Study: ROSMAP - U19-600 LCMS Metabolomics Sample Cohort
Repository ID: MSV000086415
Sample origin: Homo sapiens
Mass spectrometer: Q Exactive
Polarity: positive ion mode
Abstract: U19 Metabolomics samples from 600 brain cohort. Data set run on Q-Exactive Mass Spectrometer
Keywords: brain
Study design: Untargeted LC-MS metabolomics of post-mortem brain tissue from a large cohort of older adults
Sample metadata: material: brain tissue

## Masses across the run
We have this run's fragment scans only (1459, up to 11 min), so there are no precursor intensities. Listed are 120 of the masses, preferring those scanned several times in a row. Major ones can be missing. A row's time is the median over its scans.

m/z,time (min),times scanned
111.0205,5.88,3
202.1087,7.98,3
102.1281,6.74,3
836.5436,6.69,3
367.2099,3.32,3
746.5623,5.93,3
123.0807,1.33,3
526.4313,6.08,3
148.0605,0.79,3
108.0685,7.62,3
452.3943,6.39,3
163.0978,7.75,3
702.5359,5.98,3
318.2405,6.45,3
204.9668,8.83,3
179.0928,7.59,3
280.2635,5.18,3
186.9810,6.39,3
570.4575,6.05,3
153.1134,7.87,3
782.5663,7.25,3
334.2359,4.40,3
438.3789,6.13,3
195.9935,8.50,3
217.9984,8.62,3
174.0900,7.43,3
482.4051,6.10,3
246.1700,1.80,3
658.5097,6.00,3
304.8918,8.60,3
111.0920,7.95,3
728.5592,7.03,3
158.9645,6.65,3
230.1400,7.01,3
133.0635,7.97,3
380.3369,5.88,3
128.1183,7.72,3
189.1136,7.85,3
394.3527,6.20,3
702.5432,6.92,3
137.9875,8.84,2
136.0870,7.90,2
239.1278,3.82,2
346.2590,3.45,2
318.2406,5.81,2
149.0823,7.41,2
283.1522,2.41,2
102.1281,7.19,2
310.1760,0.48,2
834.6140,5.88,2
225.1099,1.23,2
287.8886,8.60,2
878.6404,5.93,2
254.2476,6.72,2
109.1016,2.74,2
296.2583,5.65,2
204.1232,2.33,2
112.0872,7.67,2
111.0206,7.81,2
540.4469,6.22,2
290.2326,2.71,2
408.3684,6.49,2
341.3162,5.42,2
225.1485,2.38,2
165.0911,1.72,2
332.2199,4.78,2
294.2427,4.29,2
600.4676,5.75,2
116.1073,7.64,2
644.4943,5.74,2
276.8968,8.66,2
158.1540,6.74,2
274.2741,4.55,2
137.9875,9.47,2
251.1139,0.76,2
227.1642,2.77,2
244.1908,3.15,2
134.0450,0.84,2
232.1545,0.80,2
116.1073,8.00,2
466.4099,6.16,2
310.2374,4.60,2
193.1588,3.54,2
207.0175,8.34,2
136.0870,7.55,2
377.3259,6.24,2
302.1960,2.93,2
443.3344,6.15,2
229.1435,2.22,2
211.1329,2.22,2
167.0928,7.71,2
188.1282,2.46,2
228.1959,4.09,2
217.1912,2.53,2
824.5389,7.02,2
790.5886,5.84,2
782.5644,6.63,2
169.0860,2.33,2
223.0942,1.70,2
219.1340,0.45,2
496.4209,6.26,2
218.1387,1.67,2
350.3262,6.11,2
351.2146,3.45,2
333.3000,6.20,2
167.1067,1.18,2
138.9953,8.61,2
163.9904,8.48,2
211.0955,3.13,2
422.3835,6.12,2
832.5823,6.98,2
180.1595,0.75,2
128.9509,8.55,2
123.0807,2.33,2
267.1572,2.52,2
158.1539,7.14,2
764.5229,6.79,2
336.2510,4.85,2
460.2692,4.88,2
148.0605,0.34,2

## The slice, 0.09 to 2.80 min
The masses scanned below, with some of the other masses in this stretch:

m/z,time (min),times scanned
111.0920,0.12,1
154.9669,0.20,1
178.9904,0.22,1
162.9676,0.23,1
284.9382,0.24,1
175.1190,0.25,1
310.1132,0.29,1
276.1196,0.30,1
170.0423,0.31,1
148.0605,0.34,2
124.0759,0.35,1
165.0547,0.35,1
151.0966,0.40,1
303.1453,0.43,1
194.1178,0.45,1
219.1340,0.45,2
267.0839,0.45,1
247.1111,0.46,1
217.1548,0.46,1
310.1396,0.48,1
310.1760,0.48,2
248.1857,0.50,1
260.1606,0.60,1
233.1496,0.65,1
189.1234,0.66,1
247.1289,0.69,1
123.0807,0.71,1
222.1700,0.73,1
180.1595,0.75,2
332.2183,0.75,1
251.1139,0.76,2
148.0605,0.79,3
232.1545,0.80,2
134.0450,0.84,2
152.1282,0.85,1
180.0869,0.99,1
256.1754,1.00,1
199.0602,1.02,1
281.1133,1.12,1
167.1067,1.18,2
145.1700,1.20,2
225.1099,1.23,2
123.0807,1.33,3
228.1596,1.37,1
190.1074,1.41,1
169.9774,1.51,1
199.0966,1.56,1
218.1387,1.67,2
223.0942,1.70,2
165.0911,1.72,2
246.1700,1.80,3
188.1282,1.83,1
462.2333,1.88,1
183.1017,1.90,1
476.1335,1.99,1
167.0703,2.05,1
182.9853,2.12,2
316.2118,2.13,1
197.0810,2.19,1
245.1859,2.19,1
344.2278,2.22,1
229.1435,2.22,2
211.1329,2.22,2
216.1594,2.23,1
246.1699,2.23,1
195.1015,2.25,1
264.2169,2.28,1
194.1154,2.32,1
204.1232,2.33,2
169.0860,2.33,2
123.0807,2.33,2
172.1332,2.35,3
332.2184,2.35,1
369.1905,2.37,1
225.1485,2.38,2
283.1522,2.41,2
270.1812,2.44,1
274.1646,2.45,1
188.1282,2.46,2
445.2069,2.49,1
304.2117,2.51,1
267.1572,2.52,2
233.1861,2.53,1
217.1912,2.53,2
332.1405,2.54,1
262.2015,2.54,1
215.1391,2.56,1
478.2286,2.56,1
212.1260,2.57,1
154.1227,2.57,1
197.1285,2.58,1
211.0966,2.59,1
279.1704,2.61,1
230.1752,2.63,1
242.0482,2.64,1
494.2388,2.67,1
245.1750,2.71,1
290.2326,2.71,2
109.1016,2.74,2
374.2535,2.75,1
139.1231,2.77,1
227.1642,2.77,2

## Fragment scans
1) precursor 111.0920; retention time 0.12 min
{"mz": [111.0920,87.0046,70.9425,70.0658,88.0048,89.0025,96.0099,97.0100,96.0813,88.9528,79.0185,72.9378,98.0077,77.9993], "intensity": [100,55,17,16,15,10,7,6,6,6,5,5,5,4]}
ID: Ion formula probably C6H11N2+. This scan alone may not settle the call.

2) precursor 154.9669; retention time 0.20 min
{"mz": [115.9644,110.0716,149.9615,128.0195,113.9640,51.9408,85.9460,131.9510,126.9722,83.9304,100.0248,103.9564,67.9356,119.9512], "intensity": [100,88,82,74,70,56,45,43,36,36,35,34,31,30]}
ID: Likely inorganic or metal-containing ion. Estimated probability 0.80.

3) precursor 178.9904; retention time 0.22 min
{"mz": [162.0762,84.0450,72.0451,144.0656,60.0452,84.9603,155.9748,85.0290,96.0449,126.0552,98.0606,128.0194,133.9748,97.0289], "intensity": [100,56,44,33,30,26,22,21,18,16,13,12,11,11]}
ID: Likely inorganic or metal-containing ion. This scan alone may not settle the call. Estimated probability 0.78.

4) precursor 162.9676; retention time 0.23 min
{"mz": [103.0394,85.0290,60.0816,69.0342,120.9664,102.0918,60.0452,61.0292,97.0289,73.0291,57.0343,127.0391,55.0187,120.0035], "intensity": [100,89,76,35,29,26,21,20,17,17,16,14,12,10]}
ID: Likely inorganic or metal-containing ion. This scan alone may not settle the call. Estimated probability 0.78.

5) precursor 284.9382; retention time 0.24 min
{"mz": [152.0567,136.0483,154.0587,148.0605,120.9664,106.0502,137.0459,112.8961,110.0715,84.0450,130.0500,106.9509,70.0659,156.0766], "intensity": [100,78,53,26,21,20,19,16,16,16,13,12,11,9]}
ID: No confident match or formula.

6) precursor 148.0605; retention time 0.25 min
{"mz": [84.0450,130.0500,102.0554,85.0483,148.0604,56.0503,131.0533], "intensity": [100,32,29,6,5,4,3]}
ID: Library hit: glutamic acid; C5H9NO4; [M+H]+; NC(CCC(=O)O)C(=O)O. Compound class: Organic acids and derivatives > Carboxylic acids and derivatives.
Annotated peaks: 148.0604 C5H10NO4+ (precursor) | 130.0500 C5H8NO3+ (loss of H2O) | 102.0554 C4H8NO2+ (loss of CH2O2) | 84.0450 C4H6NO+ (loss of CH2O2 + H2O) | 56.0503 C3H6N+ (loss of C2H4O4)

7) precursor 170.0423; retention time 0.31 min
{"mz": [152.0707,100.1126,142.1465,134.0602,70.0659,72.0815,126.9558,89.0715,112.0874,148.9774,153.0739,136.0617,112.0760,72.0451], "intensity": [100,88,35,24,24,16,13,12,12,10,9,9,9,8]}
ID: Comes out with scan 6, and together they fit one molecule, C5H9NO4, as [M+H]+ there and [M+Na]+ here. So this ion is probably C5H9NNaO4+.

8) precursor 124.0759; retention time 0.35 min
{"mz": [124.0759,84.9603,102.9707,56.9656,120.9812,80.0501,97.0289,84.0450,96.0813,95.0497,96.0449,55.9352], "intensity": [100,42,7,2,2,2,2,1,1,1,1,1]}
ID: Ion formula probably C7H10NO+. This spectrum alone may not be enough to confirm it.

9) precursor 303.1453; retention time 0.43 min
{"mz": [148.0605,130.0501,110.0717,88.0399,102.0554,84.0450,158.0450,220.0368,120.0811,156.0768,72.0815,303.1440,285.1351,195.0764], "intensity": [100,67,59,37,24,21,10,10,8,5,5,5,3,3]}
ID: Likely formula C15H18N4O3 ([M+H]+, ion C15H19N4O3+). Estimated probability 0.97. Class: Carboxylic acids and derivatives.
Annotated peaks: 303.1440 C15H19N4O3+ (precursor) | 156.0768 C6H10N3O2+ | 130.0501 C5H8NO3+ | 120.0811 C8H10N+ | 110.0717 C5H8N3+ | 102.0554 C4H8NO2+ | 88.0399 C3H6NO2+ | 84.0450 C4H6NO+ | 72.0815 C4H10N+
Candidates for C15H18N4O3 [M+H]+, with the chance of each: Histidinyl-Phenylalanine, NC(Cc1cnc[nH]1)C(=O)NC(Cc1ccccc1)C(=O)O 0.32 | Phe-his, NC(Cc1ccccc1)C(=O)NC(Cc1cnc[nH]1)C(=O)O 0.04 | none of these 0.64

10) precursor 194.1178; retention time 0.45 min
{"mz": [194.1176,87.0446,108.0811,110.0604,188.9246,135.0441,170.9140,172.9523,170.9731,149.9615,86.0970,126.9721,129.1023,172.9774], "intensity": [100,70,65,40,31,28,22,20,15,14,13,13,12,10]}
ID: Ion formula probably C11H16NO2+. Estimated probability 0.84.
Annotated peaks: 194.1176 C11H16NO2+ (precursor) | 135.0441 C8H7O2+ (loss of C3H9N) | 110.0604 C6H8NO+ (loss of C5H8O) | 108.0811 C7H10N+ (loss of C4H6O2) | 87.0446 C4H7O2+ | 86.0970 C5H12N+

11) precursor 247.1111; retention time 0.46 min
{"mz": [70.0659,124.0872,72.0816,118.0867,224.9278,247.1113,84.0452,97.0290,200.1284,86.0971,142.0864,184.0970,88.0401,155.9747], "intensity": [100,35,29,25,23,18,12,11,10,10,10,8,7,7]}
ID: [M+H]+ of C10H18N2O3S; a weak lead is Prolyl-Methionine, CSCCC(NC(=O)C1CCCN1)C(=O)O or something close to it. Estimated probability 0.53. Class: Carboxylic acids and derivatives.
Annotated peaks: 247.1113 C10H19N2O3S+ (precursor) | 200.1284 C10H18NO3+ (loss of HNS) | 184.0970 C9H14NO3+ (loss of CH5NS) | 142.0864 C7H12NO2+ | 118.0867 C5H12NO2+ | 97.0290 C5H5O2+ | 88.0401 C3H6NO2+ | 86.0971 C5H12N+ | 84.0452 C4H6NO+ | 72.0816 C4H10N+ | 70.0659 C4H8N+

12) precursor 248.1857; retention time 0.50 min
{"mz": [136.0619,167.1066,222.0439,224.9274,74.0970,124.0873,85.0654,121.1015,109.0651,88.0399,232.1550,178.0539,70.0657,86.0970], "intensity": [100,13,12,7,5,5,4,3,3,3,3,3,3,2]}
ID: Ion formula probably C12H26NO4+. This scan alone may not settle the call.

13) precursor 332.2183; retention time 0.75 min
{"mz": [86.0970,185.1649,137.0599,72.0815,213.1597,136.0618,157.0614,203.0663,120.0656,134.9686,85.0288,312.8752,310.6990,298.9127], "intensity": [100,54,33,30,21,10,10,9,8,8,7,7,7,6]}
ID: Ion formula probably C15H30N3O5+. Estimated probability 0.79.
Annotated peaks: 213.1597 C11H21N2O2+ | 203.0663 C7H11N2O5+ | 185.1649 C10H21N2O+ | 157.0614 C6H9N2O3+ | 137.0599 C8H9O2+ | 120.0656 C4H10NO3+ | 86.0970 C5H12N+ | 85.0288 C4H5O2+ | 72.0815 C4H10N+
Candidates for C15H29N3O5 [M+H]+, with the chance of each: Ile-Val-Thr, CCC(C)C(N)C(=O)NC(C(=O)NC(C(=O)O)C(C)O)C(C)C 0.16 | Leu-Val-Thr, CC(C)CC(N)C(=O)NC(C(=O)NC(C(=O)O)C(C)O)C(C)C 0.09 | Val-Ile-Thr, CCC(C)C(NC(=O)C(N)C(C)C)C(=O)NC(C(=O)O)C(C)O 0.04 | Val-Leu-Thr, CC(C)CC(NC(=O)C(N)C(C)C)C(=O)NC(C(=O)O)C(C)O 0.04 | none of these 0.67

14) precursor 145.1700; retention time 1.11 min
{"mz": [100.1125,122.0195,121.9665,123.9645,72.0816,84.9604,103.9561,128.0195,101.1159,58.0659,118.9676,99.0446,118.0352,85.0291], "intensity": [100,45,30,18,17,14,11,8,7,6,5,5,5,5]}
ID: Likely formula C8H20N2 ([M+H]+, ion C8H21N2+).

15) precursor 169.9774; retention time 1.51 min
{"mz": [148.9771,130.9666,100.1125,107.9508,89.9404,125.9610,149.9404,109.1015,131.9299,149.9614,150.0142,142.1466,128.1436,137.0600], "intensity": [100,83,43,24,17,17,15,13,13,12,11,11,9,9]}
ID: Likely inorganic or metal-containing ion. Estimated probability 0.80.

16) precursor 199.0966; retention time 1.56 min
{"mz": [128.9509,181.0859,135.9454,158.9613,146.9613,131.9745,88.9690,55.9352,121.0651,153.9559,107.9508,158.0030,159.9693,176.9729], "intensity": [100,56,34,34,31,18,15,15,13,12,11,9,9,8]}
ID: The ion is C10H15O4+. This scan alone may not settle the call. Much of the strong signal is not assigned to this ion.

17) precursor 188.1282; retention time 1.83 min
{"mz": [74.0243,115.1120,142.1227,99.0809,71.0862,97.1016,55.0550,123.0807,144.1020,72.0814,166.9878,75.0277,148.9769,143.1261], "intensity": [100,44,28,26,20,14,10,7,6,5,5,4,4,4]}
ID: [M+H]+ of C9H17NO3; best candidate, uncertain: 2-amino-4-oxononanoic acid, CCCCCC(=O)CC(N)C(=O)O. Estimated probability 0.69. Class: Carboxylic acids and derivatives.
Annotated peaks: 144.1020 C7H14NO2+ (loss of C2H4O) | 142.1227 C8H16NO+ (loss of CH2O2) | 123.0807 C8H11O+ | 115.1120 C7H15O+ (loss of C2H3NO2) | 99.0809 C6H11O+ (loss of C3H7NO2) | 97.1016 C7H13+ (loss of C2H5NO3) | 74.0243 C2H4NO2+ | 72.0814 C4H10N+ | 71.0862 C5H11+ | 55.0550 C4H7+
Candidates for C9H17NO3 [M+H]+, with the chance of each: 2-amino-4-oxononanoic acid, CCCCCC(=O)CC(N)C(=O)O 0.69 | none of these 0.31

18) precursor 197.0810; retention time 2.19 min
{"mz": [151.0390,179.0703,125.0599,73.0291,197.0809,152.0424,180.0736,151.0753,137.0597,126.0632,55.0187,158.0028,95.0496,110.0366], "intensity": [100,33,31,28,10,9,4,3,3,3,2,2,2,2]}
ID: [M+H]+ of C10H12O4; best candidate, uncertain: beta-Hydroxypropiovanillone, COc1cc(C(=O)CCO)ccc1O. Estimated probability 0.57. Class: Organooxygen compounds.
Annotated peaks: 197.0809 C10H13O4+ (precursor) | 179.0703 C10H11O3+ (loss of H2O) | 151.0390 C8H7O3+ (loss of C2H6O) | 125.0599 C7H9O2+ (loss of C3H4O2) | 73.0291 C3H5O2+
Candidates for C10H12O4 [M+H]+, with the chance of each: beta-Hydroxypropiovanillone, COc1cc(C(=O)CCO)ccc1O 0.57 | 3-hydroxy-1-(3-hydroxy-4-methoxyphenyl)propan-1-one, COc1ccc(C(=O)CCO)cc1O 0.03 | none of these 0.40

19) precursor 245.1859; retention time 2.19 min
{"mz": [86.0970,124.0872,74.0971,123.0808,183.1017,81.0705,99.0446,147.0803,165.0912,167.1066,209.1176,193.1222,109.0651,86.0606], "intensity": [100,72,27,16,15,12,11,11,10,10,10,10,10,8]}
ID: Ion formula probably C12H25N2O3+. Estimated probability 0.54.
Annotated peaks: 167.1066 C10H15O2+ | 123.0808 C8H11O+ | 109.0651 C7H9O+ | 99.0446 C5H7O2+ | 86.0970 C5H12N+ | 86.0606 C4H8NO+ | 81.0705 C6H9+ | 74.0971 C4H12N+

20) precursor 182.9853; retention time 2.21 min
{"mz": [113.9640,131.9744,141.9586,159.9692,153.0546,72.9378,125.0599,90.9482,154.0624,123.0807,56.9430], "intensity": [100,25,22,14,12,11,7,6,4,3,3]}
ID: Likely inorganic or metal-containing ion. Estimated probability 0.80.

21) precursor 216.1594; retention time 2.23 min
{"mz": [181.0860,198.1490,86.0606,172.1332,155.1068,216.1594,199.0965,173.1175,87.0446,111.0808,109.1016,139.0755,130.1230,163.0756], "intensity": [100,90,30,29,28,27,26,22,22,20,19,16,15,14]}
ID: Ion formula probably C11H22NO3+. Estimated probability 0.66.
Annotated peaks: 216.1594 C11H22NO3+ (precursor) | 198.1490 C11H20NO2+ (loss of H2O) | 173.1175 C9H17O3+ (loss of C2H5N) | 172.1332 C9H18NO2+ (loss of C2H4O) | 155.1068 C9H15O2+ (loss of C2H7NO) | 139.0755 C8H11O2+ | 130.1230 C7H16NO+ (loss of C4H6O2) | 111.0808 C7H11O+ | 109.1016 C8H13+ | 87.0446 C4H7O2+ | 86.0606 C4H8NO+

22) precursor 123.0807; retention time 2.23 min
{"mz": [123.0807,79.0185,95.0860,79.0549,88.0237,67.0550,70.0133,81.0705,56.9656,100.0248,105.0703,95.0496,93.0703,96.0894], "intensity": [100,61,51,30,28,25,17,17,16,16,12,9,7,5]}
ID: Likely formula C8H10O ([M+H]+, ion C8H11O+). Estimated probability 0.86.
Annotated peaks: 123.0807 C8H11O+ (precursor) | 105.0703 C8H9+ (loss of H2O) | 95.0860 C7H11+ (loss of CO) | 95.0496 C6H7O+ (loss of C2H4) | 93.0703 C7H9+ (loss of CH2O) | 81.0705 C6H9+ (loss of C2H2O) | 79.0549 C6H7+ (loss of C2H4O) | 79.0185 C5H3O+ (loss of C3H8) | 67.0550 C5H7+ (loss of C3H4O)

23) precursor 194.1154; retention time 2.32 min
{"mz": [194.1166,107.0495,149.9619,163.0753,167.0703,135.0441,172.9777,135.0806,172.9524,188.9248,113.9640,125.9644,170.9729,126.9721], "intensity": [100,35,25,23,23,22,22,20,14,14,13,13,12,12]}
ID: Likely inorganic or metal-containing ion. This scan alone may not settle the call. Estimated probability 0.78.

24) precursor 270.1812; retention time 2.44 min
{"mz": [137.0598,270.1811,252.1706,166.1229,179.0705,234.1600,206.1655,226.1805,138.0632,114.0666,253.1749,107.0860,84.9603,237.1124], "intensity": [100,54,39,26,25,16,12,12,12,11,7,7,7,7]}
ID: Likely formula C13H23N3O3 ([M+H]+, ion C13H24N3O3+). This scan alone may not settle the call. Estimated probability 0.90.
Annotated peaks: 270.1811 C13H24N3O3+ (precursor) | 252.1706 C13H22N3O2+ (loss of H2O) | 234.1600 C13H20N3O+ (loss of 2 H2O) | 206.1655 C12H20N3+ (loss of CH2O2 + H2O) | 166.1229 C10H16NO+ | 137.0598 C8H9O2+ | 114.0666 C4H8N3O+ | 107.0860 C8H11+

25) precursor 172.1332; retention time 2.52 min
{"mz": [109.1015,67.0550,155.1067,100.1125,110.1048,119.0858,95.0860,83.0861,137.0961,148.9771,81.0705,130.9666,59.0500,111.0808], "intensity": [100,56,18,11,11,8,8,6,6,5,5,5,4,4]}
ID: Likely formula C9H14O2 ([M+NH4]+, ion C9H18NO2+). Estimated probability 0.89.
Annotated peaks: 155.1067 C9H15O2+ (loss of NH3) | 137.0961 C9H13O+ (loss of H2O + NH3) | 119.0858 C9H11+ (loss of 2 H2O + NH3) | 109.1015 C8H13+ (loss of CH5NO2) | 95.0860 C7H11+ (loss of C2H7NO2) | 83.0861 C6H11+ (loss of C3H7NO2) | 81.0705 C6H9+ (loss of C3H9NO2) | 67.0550 C5H7+ | 59.0500 C3H7O+

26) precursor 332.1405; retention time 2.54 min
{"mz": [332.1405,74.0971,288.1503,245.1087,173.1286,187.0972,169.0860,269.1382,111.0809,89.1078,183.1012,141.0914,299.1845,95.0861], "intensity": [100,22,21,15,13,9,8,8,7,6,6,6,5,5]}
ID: Likely formula C17H18FN3O3 ([M+H]+, ion C17H19FN3O3+). Estimated probability 0.89.
Annotated peaks: 332.1405 C17H19FN3O3+ (precursor) | 288.1503 C16H19FN3O+ (loss of CO2) | 183.1012 C10H15O3+ | 169.0860 C9H13O3+ | 141.0914 C8H13O2+ | 111.0809 C7H11O+ | 95.0861 C7H11+ | 89.1078 C4H13N2+ | 74.0971 C4H12N+

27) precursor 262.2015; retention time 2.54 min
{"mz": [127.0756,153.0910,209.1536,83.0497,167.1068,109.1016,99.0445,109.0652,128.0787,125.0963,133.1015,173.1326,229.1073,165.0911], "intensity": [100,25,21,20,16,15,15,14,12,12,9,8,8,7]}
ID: Likely formula C13H24O4 ([M+NH4]+, ion C13H28NO4+). Estimated probability 0.86.
Annotated peaks: 209.1536 C13H21O2+ (loss of 2 H2O + NH3) | 173.1326 C13H17+ | 167.1068 C10H15O2+ | 133.1015 C10H13+ | 127.0756 C7H11O2+ | 125.0963 C8H13O+ | 109.1016 C8H13+ | 109.0652 C7H9O+ | 99.0445 C5H7O2+ | 83.0497 C5H7O+

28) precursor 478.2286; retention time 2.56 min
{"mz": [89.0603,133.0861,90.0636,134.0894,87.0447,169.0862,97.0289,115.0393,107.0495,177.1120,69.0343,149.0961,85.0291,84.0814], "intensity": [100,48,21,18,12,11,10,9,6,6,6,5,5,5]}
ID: [M+NH4]+ of C21H32O11; a weak lead is CC(CCc1ccc(O)cc1)OC1OC(COC2OCC(O)(CO)C2O)C(O)C(O)C1O or something close to it. Estimated probability 0.68.
Annotated peaks: 177.1120 C8H17O4+ | 169.0862 C9H13O3+ | 149.0961 C10H13O+ | 133.0861 C6H13O3+ | 115.0393 C5H7O3+ | 107.0495 C7H7O+ | 97.0289 C5H5O2+ | 89.0603 C4H9O2+ | 87.0447 C4H7O2+ | 85.0291 C4H5O2+ | 69.0343 C4H5O+
Candidates for C21H32O11 [M+NH4]+, with the chance of each: CC(CCc1ccc(O)cc1)OC1OC(COC2OCC(O)(CO)C2O)C(O)C(O)C1O 0.20 | none of these 0.80

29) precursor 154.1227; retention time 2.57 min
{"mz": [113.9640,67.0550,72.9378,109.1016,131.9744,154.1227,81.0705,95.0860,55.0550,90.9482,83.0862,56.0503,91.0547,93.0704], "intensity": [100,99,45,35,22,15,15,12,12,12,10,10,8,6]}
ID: The ion is C9H16NO+.

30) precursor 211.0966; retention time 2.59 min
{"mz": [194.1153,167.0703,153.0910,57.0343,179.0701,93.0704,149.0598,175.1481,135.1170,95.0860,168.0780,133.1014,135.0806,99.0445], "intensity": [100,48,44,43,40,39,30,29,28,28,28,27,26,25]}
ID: Likely formula C11H14O4 ([M+H]+, ion C11H15O4+). Estimated probability 0.89.
Annotated peaks: 179.0701 C10H11O3+ (loss of CH4O) | 168.0780 C9H12O3+• | 167.0703 C9H11O3+ (loss of C2H4O) | 153.0910 C9H13O2+ (loss of C2H2O2) | 149.0598 C9H9O2+ (loss of C2H6O2) | 135.0806 C9H11O+ (loss of C2H4O3) | 133.1014 C10H13+ (loss of CH2O4) | 99.0445 C5H7O2+ | 95.0860 C7H11+ | 93.0704 C7H9+ | 57.0343 C3H5O+

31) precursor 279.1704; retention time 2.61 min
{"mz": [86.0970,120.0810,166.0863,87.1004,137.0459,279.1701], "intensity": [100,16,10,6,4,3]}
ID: [M+H]+ of C15H22N2O3; a weak lead is H-Leu-Phe-OH, CC(C)CC(N)C(=O)NC(Cc1ccccc1)C(=O)O or something close to it. Estimated probability 0.52.
Annotated peaks: 279.1701 C15H23N2O3+ (precursor) | 166.0863 C9H12NO2+ | 120.0810 C8H10N+ | 86.0970 C5H12N+

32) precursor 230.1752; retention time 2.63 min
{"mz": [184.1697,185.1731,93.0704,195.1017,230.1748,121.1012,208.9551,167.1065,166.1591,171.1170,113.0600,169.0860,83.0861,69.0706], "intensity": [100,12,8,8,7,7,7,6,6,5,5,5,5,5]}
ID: Likely formula C12H23NO3 ([M+H]+, ion C12H24NO3+). This scan alone may not settle the call. Estimated probability 0.91.
Annotated peaks: 230.1748 C12H24NO3+ (precursor) | 184.1697 C11H22NO+ (loss of CH2O2) | 167.1065 C10H15O2+ | 166.1591 C11H20N+ (loss of CH2O2 + H2O) | 121.1012 C9H13+ | 113.0600 C6H9O2+ | 93.0704 C7H9+ | 83.0861 C6H11+ | 69.0706 C5H9+

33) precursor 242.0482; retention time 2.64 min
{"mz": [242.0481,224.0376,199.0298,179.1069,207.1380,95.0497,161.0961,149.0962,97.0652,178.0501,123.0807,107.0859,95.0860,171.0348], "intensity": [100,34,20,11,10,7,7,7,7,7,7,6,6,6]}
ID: Likely formula C10H11NO4S ([M+H]+, ion C10H12NO4S+). This scan alone may not settle the call. Estimated probability 0.81.
Annotated peaks: 242.0481 C10H12NO4S+ (precursor) | 224.0376 C10H10NO3S+ (loss of H2O) | 199.0298 C8H9NO3S+• | 178.0501 C9H8NO3+ (loss of CH4OS) | 171.0348 C7H9NO2S+• | 123.0807 C8H11O+ | 107.0859 C8H11+ | 97.0652 C6H9O+ | 95.0860 C7H11+ | 95.0497 C6H7O+

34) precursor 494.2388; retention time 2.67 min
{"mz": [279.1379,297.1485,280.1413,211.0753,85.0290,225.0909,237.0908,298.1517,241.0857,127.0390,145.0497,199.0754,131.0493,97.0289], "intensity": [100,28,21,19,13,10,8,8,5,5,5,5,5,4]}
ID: Likely formula C25H32O9 ([M+NH4]+, ion C25H36NO9+). Much of the strong signal is not assigned to this ion.

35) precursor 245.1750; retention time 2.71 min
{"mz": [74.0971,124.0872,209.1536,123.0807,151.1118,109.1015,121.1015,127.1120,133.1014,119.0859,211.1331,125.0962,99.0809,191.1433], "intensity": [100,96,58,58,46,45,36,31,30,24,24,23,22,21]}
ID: Likely formula C13H24O4 ([M+H]+, ion C13H25O4+). Estimated probability 0.88.
Annotated peaks: 211.1331 C12H19O3+ | 209.1536 C13H21O2+ (loss of 2 H2O) | 191.1433 C13H19O+ (loss of 3 H2O) | 151.1118 C10H15O+ | 133.1014 C10H13+ | 127.1120 C8H15O+ | 125.0962 C8H13O+ | 123.0807 C8H11O+ | 121.1015 C9H13+ | 119.0859 C9H11+ | 109.1015 C8H13+ | 99.0809 C6H11O+

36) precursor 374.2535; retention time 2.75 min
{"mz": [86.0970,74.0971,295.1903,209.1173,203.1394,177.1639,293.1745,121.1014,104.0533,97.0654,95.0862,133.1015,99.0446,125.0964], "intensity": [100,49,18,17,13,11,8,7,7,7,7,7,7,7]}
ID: Ion formula probably C19H36NO6+. This scan alone may not settle the call. Estimated probability 0.86.
Annotated peaks: 295.1903 C17H27O4+ | 293.1745 C17H25O4+ | 177.1639 C13H21+ | 133.1015 C10H13+ | 125.0964 C8H13O+ | 121.1014 C9H13+ | 99.0446 C5H7O2+ | 97.0654 C6H9O+ | 95.0862 C7H11+ | 86.0970 C5H12N+ | 74.0971 C4H12N+

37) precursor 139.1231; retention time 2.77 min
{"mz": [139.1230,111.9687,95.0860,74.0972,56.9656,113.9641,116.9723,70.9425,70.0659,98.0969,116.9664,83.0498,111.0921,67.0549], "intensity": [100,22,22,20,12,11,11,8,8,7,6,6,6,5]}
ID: Ion formula probably C8H15N2+. This spectrum alone may not be enough to confirm it.

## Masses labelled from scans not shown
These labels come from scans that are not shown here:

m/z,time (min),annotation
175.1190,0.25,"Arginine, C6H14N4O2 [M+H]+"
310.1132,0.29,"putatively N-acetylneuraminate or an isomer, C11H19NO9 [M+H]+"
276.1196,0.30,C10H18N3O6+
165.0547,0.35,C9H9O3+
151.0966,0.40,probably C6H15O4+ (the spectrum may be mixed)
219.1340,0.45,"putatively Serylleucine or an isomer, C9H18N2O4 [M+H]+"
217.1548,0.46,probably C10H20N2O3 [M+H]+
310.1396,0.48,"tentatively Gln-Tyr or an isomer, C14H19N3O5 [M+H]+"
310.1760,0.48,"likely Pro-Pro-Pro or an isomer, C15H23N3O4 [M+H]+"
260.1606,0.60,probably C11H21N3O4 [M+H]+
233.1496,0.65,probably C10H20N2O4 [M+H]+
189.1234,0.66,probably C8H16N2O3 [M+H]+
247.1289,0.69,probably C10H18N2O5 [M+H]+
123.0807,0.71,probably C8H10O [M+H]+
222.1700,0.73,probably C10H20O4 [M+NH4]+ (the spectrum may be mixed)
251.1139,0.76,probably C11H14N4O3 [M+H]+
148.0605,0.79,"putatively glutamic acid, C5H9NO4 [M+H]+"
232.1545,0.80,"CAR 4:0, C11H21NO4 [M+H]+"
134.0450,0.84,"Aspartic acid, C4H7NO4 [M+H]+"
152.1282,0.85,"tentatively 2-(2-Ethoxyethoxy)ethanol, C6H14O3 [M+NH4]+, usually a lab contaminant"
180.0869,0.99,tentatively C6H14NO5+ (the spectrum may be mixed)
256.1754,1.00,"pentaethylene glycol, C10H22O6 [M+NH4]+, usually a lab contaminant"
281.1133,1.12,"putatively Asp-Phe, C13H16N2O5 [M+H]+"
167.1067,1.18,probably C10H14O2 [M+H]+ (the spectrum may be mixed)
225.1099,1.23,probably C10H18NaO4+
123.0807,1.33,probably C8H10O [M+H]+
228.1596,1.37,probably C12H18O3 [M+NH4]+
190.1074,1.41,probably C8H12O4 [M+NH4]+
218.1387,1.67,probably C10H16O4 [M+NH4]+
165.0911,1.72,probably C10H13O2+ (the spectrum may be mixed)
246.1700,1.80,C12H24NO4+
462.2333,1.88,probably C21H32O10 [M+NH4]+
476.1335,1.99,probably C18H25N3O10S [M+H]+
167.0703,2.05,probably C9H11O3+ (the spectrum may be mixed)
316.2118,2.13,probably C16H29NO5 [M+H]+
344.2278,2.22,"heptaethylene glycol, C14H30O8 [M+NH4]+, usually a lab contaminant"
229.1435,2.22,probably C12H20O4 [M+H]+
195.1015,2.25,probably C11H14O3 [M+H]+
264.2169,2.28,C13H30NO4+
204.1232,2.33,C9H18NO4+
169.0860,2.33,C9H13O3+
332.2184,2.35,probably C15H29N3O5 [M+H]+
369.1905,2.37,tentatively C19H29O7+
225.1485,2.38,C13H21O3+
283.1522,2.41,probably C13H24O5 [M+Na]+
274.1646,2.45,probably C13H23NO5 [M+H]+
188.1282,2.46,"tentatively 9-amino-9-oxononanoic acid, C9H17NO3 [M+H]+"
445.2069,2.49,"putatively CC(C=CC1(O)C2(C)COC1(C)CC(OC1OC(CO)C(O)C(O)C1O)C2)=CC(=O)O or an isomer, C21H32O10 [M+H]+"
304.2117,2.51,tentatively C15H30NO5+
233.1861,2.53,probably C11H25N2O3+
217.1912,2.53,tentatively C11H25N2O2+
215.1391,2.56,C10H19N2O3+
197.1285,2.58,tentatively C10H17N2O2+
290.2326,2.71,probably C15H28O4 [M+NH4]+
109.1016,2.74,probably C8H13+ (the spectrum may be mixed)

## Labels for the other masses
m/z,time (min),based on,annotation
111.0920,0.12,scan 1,tentatively C6H11N2+
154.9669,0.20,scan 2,probably an inorganic or metal-containing ion
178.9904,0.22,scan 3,probably an inorganic or metal-containing ion
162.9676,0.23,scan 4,probably an inorganic or metal-containing ion
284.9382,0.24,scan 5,unlabelled
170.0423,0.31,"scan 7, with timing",probably [M+Na]+ of the molecule that gives 148.0605 (putatively glutamic acid)
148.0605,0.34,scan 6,"putatively glutamic acid, C5H9NO4 [M+H]+"
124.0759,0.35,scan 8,tentatively C7H10NO+
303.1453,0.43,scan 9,probably C15H18N4O3 [M+H]+
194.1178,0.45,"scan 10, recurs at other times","tentatively C11H16NO2+ (perhaps background, or a peak's tail)"
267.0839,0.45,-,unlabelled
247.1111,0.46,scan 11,"tentatively Prolyl-Methionine or an isomer, C10H18N2O3S [M+H]+"
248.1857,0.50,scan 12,tentatively C12H26NO4+
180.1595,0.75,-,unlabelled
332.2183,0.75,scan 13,tentatively C15H30N3O5+
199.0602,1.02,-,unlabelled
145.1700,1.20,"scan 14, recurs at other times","probably C8H20N2 [M+H]+ (perhaps background, or a peak's tail)"
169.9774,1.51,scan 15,probably an inorganic or metal-containing ion
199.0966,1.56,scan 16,probably C10H15O4+ (the spectrum may be mixed)
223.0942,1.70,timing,probably [M+Na]+ of the molecule that gives 218.1387 (C10H16O4)
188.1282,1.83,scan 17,"tentatively 2-amino-4-oxononanoic acid, C9H17NO3 [M+H]+"
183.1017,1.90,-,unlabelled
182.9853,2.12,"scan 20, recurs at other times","probably an inorganic or metal-containing ion (perhaps background, or a peak's tail)"
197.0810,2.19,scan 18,"tentatively beta-Hydroxypropiovanillone, C10H12O4 [M+H]+"
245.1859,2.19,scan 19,tentatively C12H25N2O3+
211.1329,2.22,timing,probably [M+H-H2O]+ of the molecule that gives 229.1435 (C12H20O4)
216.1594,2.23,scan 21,tentatively C11H22NO3+
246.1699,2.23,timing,probably [M+NH4]+ of the molecule that gives 229.1435 (C12H20O4)
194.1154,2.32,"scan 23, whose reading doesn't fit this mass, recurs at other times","unlabelled (perhaps background, or a peak's tail)"
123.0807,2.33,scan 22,probably C8H10O [M+H]+
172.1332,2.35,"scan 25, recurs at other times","probably C9H14O2 [M+NH4]+ (perhaps background, or a peak's tail)"
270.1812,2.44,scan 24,probably C13H23N3O3 [M+H]+
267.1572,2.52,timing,probably [M+Na]+ of the molecule that gives 262.2015 (C13H24O4)
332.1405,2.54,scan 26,probably C17H18FN3O3 [M+H]+
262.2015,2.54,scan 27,probably C13H24O4 [M+NH4]+
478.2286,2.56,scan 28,"tentatively CC(CCc1ccc(O)cc1)OC1OC(COC2OCC(O)(CO)C2O)C(O)C(O)C1O or an isomer, C21H32O11 [M+NH4]+"
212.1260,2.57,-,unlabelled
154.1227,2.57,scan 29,probably C9H16NO+
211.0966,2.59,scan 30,probably C11H14O4 [M+H]+
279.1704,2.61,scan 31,"tentatively H-Leu-Phe-OH or an isomer, C15H22N2O3 [M+H]+"
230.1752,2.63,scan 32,probably C12H23NO3 [M+H]+
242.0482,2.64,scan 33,probably C10H11NO4S [M+H]+
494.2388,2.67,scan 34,probably C25H32O9 [M+NH4]+ (the spectrum may be mixed)
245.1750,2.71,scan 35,probably C13H24O4 [M+H]+
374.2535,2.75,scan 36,tentatively C19H36NO6+
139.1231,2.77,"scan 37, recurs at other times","tentatively C8H15N2+ (perhaps background, or a peak's tail)"
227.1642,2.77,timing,probably [M+H-H2O]+ of the molecule that gives 245.1750 (C13H24O4)

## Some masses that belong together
- At 0.34 min, 2 masses probably come from one molecule, putatively glutamic acid (C5H9NO4): 148.0605 [M+H]+ and 170.0423 [M+Na]+.
- At 1.67 min, 2 masses probably come from one molecule, C10H16O4: 218.1387 [M+NH4]+ and 223.0942 [M+Na]+.
- At 2.22 min, 3 masses probably come from one molecule, C12H20O4: 229.1435 [M+H]+, 246.1699 [M+NH4]+ and 211.1329 [M+H-H2O]+.
- At 2.54 min, 2 masses probably come from one molecule, C13H24O4: 262.2015 [M+NH4]+ and 267.1572 [M+Na]+.
- At 2.71 min, 2 masses probably come from one molecule, C13H24O4: 245.1750 [M+H]+ and 227.1642 [M+H-H2O]+.